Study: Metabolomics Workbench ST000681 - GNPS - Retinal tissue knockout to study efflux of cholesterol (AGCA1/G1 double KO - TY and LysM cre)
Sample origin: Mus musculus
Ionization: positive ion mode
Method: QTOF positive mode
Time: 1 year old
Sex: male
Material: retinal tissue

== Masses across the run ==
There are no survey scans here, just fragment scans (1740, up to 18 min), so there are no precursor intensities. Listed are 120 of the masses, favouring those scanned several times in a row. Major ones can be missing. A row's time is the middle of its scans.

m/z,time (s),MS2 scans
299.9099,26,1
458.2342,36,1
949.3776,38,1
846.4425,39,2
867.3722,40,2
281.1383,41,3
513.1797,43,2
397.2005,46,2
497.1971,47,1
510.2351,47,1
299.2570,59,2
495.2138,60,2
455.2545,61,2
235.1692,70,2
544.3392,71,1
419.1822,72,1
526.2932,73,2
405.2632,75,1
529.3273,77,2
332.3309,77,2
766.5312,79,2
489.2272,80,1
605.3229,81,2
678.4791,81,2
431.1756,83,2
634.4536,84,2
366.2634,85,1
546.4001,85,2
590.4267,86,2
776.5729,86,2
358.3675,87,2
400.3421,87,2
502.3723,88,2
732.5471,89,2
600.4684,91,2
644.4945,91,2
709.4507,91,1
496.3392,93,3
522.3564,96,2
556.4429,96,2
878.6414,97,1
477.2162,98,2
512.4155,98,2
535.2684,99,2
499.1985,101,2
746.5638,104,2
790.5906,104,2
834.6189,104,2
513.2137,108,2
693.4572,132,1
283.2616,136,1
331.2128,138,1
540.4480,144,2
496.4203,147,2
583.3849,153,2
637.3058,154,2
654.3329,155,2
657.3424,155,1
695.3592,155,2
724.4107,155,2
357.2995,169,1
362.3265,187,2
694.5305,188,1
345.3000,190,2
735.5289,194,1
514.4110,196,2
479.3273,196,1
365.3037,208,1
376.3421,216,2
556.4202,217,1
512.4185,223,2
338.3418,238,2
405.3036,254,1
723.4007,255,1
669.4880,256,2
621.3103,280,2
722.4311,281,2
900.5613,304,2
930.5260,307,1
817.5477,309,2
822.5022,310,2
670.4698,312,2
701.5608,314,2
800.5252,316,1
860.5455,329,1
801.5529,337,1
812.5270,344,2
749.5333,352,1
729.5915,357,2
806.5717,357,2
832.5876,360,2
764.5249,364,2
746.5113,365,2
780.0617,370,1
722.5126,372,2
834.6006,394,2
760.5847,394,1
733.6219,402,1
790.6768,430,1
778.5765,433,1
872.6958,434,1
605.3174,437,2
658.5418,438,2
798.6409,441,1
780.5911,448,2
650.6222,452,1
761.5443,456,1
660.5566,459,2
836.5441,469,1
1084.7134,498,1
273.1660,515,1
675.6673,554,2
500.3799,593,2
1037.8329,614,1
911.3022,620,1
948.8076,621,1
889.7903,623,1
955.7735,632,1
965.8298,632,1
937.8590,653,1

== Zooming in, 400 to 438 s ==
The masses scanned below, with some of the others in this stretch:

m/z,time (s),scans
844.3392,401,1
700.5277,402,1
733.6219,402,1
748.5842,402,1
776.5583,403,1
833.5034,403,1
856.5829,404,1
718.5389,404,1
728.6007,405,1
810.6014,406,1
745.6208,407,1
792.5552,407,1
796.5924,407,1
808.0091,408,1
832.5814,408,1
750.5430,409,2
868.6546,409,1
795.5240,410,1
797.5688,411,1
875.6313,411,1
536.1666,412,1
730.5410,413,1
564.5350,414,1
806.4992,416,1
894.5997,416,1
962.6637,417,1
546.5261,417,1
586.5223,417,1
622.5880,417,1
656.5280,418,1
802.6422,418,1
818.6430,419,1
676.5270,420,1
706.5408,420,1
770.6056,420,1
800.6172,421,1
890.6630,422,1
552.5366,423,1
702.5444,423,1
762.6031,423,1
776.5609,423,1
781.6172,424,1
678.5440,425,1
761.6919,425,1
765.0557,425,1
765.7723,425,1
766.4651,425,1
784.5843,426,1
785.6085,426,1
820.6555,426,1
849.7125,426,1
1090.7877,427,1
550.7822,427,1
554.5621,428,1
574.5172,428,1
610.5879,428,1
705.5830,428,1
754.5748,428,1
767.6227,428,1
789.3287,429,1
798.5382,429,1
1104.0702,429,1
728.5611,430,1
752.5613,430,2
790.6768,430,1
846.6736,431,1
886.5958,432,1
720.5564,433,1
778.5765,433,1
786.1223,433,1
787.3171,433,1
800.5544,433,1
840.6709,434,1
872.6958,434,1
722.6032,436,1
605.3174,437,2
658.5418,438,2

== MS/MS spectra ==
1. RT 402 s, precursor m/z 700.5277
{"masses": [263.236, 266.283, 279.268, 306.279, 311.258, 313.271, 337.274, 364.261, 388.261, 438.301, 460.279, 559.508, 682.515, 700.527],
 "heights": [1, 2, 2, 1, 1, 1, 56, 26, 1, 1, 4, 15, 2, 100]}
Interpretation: Composition C39H75NO7P+; not identified further. Estimated probability 1.00. Likely class: Glycerophospholipids.
Assigned peaks:
- 279.268 = C19H35O+
- 337.274 = C21H37O3+
- 460.279 = C23H43NO6P+
- 559.508 = C37H67O3+
- 700.527 = C39H75NO7P+ precursor

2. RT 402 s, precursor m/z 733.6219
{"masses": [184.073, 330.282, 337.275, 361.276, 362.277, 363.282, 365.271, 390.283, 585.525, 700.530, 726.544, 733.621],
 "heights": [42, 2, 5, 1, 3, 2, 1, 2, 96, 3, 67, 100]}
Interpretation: C41H86N2O6P+; most likely C41H85N2O6P as [M+H]+. No structure assigned. Estimated probability 0.75.
Assigned peaks:
- 184.073 = C5H15NO4P+
- 733.621 = C41H86N2O6P+ precursor

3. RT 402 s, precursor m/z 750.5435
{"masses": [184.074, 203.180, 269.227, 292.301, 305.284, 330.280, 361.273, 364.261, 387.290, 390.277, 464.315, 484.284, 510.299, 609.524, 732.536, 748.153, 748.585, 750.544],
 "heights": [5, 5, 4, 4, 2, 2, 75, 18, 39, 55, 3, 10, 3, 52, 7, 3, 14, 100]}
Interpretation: Composition C43H77NO7P+; not identified further. Estimated probability 0.99.
Assigned peaks:
- 184.074 = C5H15NO4P+
- 203.180 = C15H23+
- 269.227 = C20H29+
- 292.301 = C20H38N+
- 361.273 = C23H37O3+
- 387.290 = C25H39O3+
- 464.315 = C23H47NO6P+
- 484.284 = C25H43NO6P+
- 510.299 = C27H45NO6P+
- 609.524 = C41H69O3+
- 732.536 = C43H75NO6P+ (H2O lost)
- 750.544 = C43H77NO7P+ precursor

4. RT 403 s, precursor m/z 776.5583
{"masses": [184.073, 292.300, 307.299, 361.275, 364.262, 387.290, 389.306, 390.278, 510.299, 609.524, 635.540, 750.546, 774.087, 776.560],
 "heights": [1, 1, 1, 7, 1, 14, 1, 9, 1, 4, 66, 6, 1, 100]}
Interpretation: C45H79NO7P+; most likely C45H78NO7P as [M+H]+. No structure assigned. Estimated probability 0.94. Likely class: Glycerophospholipids.
Assigned peaks:
- 361.275 = C23H37O3+
- 387.290 = C25H39O3+
- 635.540 = C43H71O3+
- 750.546 = C43H77NO7P+ (C2H2 lost)
- 776.560 = C45H79NO7P+ precursor

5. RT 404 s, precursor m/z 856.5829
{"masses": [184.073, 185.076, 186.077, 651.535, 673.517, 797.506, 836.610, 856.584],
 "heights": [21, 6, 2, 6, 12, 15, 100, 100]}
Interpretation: Tentative composition C48H84NNaO8P+.

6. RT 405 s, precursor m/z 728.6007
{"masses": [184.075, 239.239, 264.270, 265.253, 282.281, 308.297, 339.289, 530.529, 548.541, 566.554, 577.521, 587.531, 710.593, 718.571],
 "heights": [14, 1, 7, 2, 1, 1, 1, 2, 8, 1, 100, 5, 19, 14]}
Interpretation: Probably HexCer 36:1;O2, C42H81NO8, as [M+H]+. A better scan would help confirm this. Estimated probability 0.75.
Assigned peaks:
- 264.270 = C18H34N+
- 548.541 = C36H70NO2+
- 577.521 = C37H69O4+
- 710.593 = C42H80NO7+ (H2O lost)

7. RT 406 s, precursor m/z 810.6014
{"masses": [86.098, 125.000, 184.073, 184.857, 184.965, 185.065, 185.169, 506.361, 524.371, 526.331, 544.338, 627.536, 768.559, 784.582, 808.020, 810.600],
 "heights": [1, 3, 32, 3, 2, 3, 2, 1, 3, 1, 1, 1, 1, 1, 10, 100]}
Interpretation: PC 38:4, C46H84NO8P, [M+H]+; phosphatidylcholine by its class-specific fragments.
Assigned peaks:
- 125.000 = C2H6O4P+
- 184.073 = C5H15NO4P+
- 524.371 = C26H55NO7P+
- 526.331 = C28H49NO6P+
- 627.536 = C41H71O4+
- 810.600 = C46H85NO8P+ precursor

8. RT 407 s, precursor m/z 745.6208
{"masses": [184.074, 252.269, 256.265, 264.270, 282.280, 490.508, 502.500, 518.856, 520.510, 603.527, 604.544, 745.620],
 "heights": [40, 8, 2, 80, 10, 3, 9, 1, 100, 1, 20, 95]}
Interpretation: Probably SM 37:1;O2, C42H85N2O6P, as [M+H]+. Estimated probability 0.79.
Assigned peaks:
- 184.074 = C5H15NO4P+
- 252.269 = C17H34N+
- 264.270 = C18H34N+
- 282.280 = C18H36NO+
- 502.500 = C34H64NO+
- 520.510 = C34H66NO2+
- 604.544 = C35H75NO4P+
- 745.620 = C42H86N2O6P+ precursor

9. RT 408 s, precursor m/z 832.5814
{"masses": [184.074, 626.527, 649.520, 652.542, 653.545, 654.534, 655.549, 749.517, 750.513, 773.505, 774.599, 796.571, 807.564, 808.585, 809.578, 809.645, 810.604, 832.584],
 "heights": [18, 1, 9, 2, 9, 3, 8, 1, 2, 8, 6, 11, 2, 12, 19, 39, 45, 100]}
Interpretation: Elutes with scan 7, and the two masses fit one molecule, C46H84NO8P, as [M+H]+ there and [M+Na]+ here. The ion is then C46H84NNaO8P+.

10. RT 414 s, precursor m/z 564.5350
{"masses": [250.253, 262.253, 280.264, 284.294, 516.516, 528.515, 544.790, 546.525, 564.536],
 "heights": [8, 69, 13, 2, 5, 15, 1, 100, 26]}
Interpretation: Tentatively the lipid Cer 36:2;O2 (C36H69NO3, [M+H]+). Estimated probability 0.58.
Assigned peaks:
- 250.253 = C17H32N+
- 262.253 = C18H32N+
- 280.264 = C18H34NO+
- 516.516 = C35H66NO+ (CH4O2 lost)
- 528.515 = C36H66NO+ (2 H2O lost)
- 546.525 = C36H68NO2+ (H2O lost)
- 564.536 = C36H70NO3+ precursor

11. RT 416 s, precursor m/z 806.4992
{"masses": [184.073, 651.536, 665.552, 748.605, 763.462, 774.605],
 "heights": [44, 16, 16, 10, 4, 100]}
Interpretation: Tentative composition C44H73NO10P+.

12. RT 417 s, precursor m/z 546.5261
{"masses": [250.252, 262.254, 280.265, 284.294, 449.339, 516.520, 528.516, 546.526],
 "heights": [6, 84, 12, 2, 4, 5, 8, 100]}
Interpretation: Elutes with scan 10, and the two masses fit one molecule, C36H69NO3, as [M+H]+ there and [M+H-H2O]+ here. The ion is then C36H68NO2+.
Assigned peaks:
- 250.252 = C17H32N+
- 262.254 = C18H32N+
- 280.265 = C18H34NO+
- 528.516 = C36H66NO+ (H2O lost)
- 546.526 = C36H68NO2+ precursor

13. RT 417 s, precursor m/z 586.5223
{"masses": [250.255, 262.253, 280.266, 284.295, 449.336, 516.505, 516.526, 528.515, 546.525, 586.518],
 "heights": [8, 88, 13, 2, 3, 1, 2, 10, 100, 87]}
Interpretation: Tentatively the lipid Cer 36:2;O2 (C36H69NO3, [M+Na]+). Estimated probability 0.54.
Assigned peaks:
- 262.253 = C18H32N+
- 528.515 = C36H66NO+
- 586.518 = C36H69NNaO3+ precursor

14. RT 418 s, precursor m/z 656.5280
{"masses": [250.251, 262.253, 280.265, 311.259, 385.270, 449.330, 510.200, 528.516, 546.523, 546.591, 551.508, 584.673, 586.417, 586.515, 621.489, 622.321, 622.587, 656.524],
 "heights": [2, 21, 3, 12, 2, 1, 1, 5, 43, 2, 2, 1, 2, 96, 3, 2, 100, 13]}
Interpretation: Tentative composition C41H70NO5+.

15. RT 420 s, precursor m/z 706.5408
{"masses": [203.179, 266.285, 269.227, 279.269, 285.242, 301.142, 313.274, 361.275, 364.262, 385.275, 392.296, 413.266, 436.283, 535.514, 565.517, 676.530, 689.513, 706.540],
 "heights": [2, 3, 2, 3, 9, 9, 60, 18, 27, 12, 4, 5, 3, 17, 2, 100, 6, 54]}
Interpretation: Tentative composition C38H77NO8P+. Estimated probability 0.70. Likely class: Glycerophospholipids.
Assigned peaks:
- 285.242 = C17H33O3+
- 313.274 = C19H37O3+
- 361.275 = C23H37O3+
- 385.275 = C25H37O3+
- 413.266 = C19H42O7P+
- 676.530 = C37H75NO7P+ (CH2O lost)
- 689.513 = C38H74O8P+ (NH3 lost)
- 706.540 = C38H77NO8P+ precursor

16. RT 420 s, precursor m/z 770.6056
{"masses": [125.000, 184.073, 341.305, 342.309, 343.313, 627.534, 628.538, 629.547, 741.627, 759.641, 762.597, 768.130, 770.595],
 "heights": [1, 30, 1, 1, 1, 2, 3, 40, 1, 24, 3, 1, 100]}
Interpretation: ether phosphatidylcholine; PC O-36:3; C44H84NO7P; [M+H]+.
Assigned peaks:
- 184.073 = C5H15NO4P+
- 627.534 = C41H71O4+
- 629.547 = C41H73O4+

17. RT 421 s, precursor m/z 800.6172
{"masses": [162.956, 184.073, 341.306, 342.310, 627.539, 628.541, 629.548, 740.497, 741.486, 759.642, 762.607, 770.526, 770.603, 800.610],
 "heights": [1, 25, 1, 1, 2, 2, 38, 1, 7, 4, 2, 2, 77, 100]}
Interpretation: C45H87NO8P+; most likely C45H86NO8P as [M+H]+. No structure assigned. Estimated probability 0.90. Likely class: Glycerophospholipids.
Assigned peaks:
- 184.073 = C5H15NO4P+
- 629.548 = C41H73O4+
- 770.603 = C44H85NO7P+ (CH2O lost)
- 800.610 = C45H87NO8P+ precursor

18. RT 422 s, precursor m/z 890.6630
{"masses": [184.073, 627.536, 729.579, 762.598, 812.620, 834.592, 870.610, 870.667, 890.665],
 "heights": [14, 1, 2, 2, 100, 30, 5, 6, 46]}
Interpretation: C52H93NO8P+; most likely C52H92NO8P as [M+H]+. No structure assigned. Estimated probability 0.82.
Assigned peaks:
- 184.073 = C5H15NO4P+
- 812.620 = C46H87NO8P+ (C6H6 lost)
- 890.665 = C52H93NO8P+ precursor

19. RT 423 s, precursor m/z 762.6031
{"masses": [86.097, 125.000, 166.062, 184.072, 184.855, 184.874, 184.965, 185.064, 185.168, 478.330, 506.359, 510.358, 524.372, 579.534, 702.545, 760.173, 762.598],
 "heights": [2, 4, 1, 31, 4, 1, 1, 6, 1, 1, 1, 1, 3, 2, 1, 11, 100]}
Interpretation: [M+H]+ of PC 34:0, C42H84NO8P (rule-based lipid annotation). Sum composition; the individual chains are not resolved.
Assigned peaks:
- 86.097 = C5H12N+
- 125.000 = C2H6O4P+
- 184.072 = C5H15NO4P+
- 524.372 = C26H55NO7P+
- 579.534 = C37H71O4+
- 762.598 = C42H85NO8P+ precursor

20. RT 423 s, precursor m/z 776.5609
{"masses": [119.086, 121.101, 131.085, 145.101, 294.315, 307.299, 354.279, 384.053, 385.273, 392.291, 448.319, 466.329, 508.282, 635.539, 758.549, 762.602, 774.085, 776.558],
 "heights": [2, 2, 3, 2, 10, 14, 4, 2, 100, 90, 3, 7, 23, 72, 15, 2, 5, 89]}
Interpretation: Tentatively the lipid PE O-40:7 (C45H78NO7P, [M+H]+). Estimated probability 0.50.
Assigned peaks:
- 294.315 = C20H40N+
- 307.299 = C21H39O+
- 354.279 = C24H36NO+
- 392.291 = C20H43NO4P+
- 508.282 = C27H43NO6P+
- 635.539 = C43H71O3+
- 758.549 = C45H77NO6P+ (H2O lost)
- 776.558 = C45H79NO7P+ precursor

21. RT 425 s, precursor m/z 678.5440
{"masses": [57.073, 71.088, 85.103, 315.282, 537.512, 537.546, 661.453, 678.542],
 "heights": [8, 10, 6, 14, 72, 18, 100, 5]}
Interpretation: Tentative composition C37H77NO7P+.

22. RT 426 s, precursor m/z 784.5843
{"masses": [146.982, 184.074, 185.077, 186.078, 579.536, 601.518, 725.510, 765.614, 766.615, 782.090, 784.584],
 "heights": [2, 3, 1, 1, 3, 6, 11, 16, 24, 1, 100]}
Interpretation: Appears at about the same time as scan 19, and the two masses fit one molecule, C42H84NO8P, as [M+H]+ there and [M+Na]+ here. So this ion is probably C42H84NNaO8P+.

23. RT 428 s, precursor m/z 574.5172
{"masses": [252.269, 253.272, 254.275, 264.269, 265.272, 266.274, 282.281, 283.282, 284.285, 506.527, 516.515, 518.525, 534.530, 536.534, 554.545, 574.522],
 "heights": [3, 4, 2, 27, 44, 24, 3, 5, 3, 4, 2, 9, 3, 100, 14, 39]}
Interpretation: Composition C35H69NNaO3+; not identified further. This ion alone may not settle the call. Some main peaks are unassigned, so the spectrum may be mixed.

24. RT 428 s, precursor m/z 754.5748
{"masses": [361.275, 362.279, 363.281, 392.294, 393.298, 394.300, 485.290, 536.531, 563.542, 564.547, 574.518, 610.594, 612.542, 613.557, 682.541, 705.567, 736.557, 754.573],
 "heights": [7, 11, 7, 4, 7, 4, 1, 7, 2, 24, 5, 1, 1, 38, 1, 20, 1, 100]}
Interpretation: Tentative composition C43H81NO7P+. Estimated probability 0.60. Likely class: Glycerophospholipids.
Assigned peaks:
- 361.275 = C23H37O3+
- 362.279 = C23H38O3+•
- 393.298 = C24H41O4+
- 574.518 = C37H68NO3+
- 613.557 = C41H73O3+
- 754.573 = C43H81NO7P+ precursor

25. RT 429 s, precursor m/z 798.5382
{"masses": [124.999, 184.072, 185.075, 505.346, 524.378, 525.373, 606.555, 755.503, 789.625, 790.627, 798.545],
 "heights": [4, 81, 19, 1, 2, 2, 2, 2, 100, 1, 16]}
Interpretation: Composition C45H78NNaO7P+; not identified further. This ion alone may not settle the call. Some main peaks are unassigned, so the spectrum may be mixed.

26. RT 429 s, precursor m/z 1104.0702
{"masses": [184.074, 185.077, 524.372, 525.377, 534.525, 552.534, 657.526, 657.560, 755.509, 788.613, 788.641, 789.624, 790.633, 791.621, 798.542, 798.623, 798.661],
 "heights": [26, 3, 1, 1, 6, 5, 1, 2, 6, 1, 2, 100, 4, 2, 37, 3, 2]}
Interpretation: Tentative composition C70H139N2O6+. A better scan would help confirm this. Some main peaks are unassigned, so the spectrum may be mixed.

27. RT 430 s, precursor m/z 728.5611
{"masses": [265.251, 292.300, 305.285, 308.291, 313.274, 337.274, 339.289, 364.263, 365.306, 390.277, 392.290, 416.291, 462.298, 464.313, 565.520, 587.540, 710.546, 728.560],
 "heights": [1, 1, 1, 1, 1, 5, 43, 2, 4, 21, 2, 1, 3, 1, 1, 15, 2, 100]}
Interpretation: C41H79NO7P+; most likely C41H78NO7P as [M+H]+. No structure assigned. Estimated probability 0.98. Likely class: Glycerophospholipids.
Assigned peaks:
- 337.274 = C21H37O3+
- 339.289 = C21H39O3+
- 365.306 = C23H41O3+
- 392.290 = C20H43NO4P+
- 462.298 = C23H45NO6P+
- 587.540 = C39H71O3+
- 728.560 = C41H79NO7P+ precursor

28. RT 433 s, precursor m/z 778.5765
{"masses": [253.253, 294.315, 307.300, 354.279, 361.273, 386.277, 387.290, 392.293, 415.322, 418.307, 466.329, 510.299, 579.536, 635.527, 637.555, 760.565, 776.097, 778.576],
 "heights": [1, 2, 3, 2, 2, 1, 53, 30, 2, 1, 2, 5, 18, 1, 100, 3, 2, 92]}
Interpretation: Tentatively the lipid PE O-40:6 (C45H80NO7P, [M+H]+). Estimated probability 0.54.
Assigned peaks:
- 387.290 = C25H39O3+
- 510.299 = C27H45NO6P+
- 579.536 = C37H71O4+
- 637.555 = C43H73O3+
- 778.576 = C45H81NO7P+ precursor

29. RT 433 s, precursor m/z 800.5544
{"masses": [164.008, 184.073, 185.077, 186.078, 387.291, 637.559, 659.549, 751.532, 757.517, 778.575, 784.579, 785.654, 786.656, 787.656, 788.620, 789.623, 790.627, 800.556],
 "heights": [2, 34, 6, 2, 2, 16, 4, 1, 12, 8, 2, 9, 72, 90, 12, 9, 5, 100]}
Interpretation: Appears at about the same time as scan 28, and together they fit one molecule, C45H80NO7P, as [M+H]+ there and [M+Na]+ here. So this ion is probably C45H80NNaO7P+.

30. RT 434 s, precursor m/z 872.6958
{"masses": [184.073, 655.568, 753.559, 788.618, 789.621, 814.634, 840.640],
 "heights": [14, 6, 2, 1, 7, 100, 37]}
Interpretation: Tentative composition C49H96N2O8P+.

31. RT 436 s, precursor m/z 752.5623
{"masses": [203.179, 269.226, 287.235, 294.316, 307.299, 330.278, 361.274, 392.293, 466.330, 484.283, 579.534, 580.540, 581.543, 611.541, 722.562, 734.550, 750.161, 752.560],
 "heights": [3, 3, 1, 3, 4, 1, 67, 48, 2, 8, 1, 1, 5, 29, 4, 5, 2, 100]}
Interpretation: Composition C43H79NO7P+; not identified further. Estimated probability 0.99. Likely class: Glycerophospholipids.
Assigned peaks:
- 203.179 = C15H23+
- 269.226 = C20H29+
- 294.316 = C20H40N+
- 307.299 = C21H39O+
- 361.274 = C23H37O3+
- 484.283 = C25H43NO6P+
- 611.541 = C41H71O3+
- 734.550 = C43H77NO6P+ (H2O lost)
- 752.560 = C43H79NO7P+ precursor

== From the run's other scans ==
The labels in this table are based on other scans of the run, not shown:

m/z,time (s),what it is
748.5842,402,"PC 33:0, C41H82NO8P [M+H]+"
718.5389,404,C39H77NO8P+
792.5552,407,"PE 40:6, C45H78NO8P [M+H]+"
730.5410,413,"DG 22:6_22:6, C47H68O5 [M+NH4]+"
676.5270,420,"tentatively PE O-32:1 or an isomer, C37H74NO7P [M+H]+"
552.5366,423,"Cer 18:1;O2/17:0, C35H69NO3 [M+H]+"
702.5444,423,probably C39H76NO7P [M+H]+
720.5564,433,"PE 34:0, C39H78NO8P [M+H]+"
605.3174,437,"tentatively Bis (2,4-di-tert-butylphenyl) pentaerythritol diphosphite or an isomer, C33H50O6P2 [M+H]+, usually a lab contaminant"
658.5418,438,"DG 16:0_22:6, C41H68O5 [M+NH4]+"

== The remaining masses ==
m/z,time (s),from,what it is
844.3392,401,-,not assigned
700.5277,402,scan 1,C39H75NO7P+
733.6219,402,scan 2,probably C41H85N2O6P [M+H]+
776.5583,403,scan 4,probably C45H78NO7P [M+H]+
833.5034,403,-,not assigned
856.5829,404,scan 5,tentatively C48H84NNaO8P+
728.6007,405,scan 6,"likely HexCer 36:1;O2, C42H81NO8 [M+H]+"
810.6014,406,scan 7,"PC 38:4, C46H84NO8P [M+H]+"
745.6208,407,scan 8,"likely SM 37:1;O2, C42H85N2O6P [M+H]+"
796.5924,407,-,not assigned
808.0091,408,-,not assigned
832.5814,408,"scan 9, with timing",probably [M+Na]+ of the molecule that gives 810.6014 (PC 38:4)
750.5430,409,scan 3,C43H77NO7P+
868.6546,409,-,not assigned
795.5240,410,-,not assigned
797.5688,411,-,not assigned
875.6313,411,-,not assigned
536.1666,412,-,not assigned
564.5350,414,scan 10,"tentatively Cer 36:2;O2, C36H69NO3 [M+H]+"
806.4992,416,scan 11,tentatively C44H73NO10P+
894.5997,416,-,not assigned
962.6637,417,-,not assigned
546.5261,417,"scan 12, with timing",probably [M+H-H2O]+ of the molecule that gives 564.5350 (tentatively Cer 36:2;O2)
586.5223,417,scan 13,"tentatively Cer 36:2;O2, C36H69NO3 [M+Na]+"
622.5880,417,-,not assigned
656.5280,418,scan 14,tentatively C41H70NO5+
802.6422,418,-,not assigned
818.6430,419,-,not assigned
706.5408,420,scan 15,tentatively C38H77NO8P+
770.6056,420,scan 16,"PC O-36:3, C44H84NO7P [M+H]+"
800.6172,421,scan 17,probably C45H86NO8P [M+H]+
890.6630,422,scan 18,probably C52H92NO8P [M+H]+
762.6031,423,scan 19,"PC 34:0, C42H84NO8P [M+H]+"
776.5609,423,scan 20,"tentatively PE O-40:7, C45H78NO7P [M+H]+"
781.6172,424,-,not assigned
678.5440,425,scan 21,tentatively C37H77NO7P+
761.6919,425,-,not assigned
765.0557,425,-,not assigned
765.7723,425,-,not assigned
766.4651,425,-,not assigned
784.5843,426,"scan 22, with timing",probably [M+Na]+ of the molecule that gives 762.6031 (PC 34:0)
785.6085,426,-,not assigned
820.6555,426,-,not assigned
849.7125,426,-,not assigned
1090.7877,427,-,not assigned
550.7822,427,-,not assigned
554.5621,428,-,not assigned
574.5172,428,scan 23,probably C35H69NNaO3+ (the spectrum may be mixed)
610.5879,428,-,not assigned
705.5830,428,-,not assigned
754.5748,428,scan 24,tentatively C43H81NO7P+
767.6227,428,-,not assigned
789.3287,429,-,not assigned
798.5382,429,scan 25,probably C45H78NNaO7P+ (the spectrum may be mixed)
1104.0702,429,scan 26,tentatively C70H139N2O6+ (the spectrum may be mixed)
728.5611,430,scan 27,probably C41H78NO7P [M+H]+
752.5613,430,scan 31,C43H79NO7P+
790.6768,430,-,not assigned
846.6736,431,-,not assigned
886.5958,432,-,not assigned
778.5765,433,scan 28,"tentatively PE O-40:6, C45H80NO7P [M+H]+"
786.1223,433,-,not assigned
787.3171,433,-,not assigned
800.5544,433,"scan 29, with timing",probably [M+Na]+ of the molecule that gives 778.5765 (tentatively PE O-40:6)
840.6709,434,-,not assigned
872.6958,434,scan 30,perhaps an isotope peak of C49H96N2O8P+
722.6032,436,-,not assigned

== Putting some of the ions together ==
- At 406 s, 2 masses probably come from one molecule, PC 38:4 (C46H84NO8P): 810.6014 [M+H]+ and 832.5814 [M+Na]+.
- At 414 s, 2 masses probably come from one molecule, tentatively Cer 36:2;O2 (C36H69NO3): 564.5350 [M+H]+ and 546.5261 [M+H-H2O]+.
- At 423 s, 2 masses probably come from one molecule, PC 34:0 (C42H84NO8P): 762.6031 [M+H]+ and 784.5843 [M+Na]+.
- At 433 s, 2 masses probably come from one molecule, tentatively PE O-40:6 (C45H80NO7P): 778.5765 [M+H]+ and 800.5544 [M+Na]+.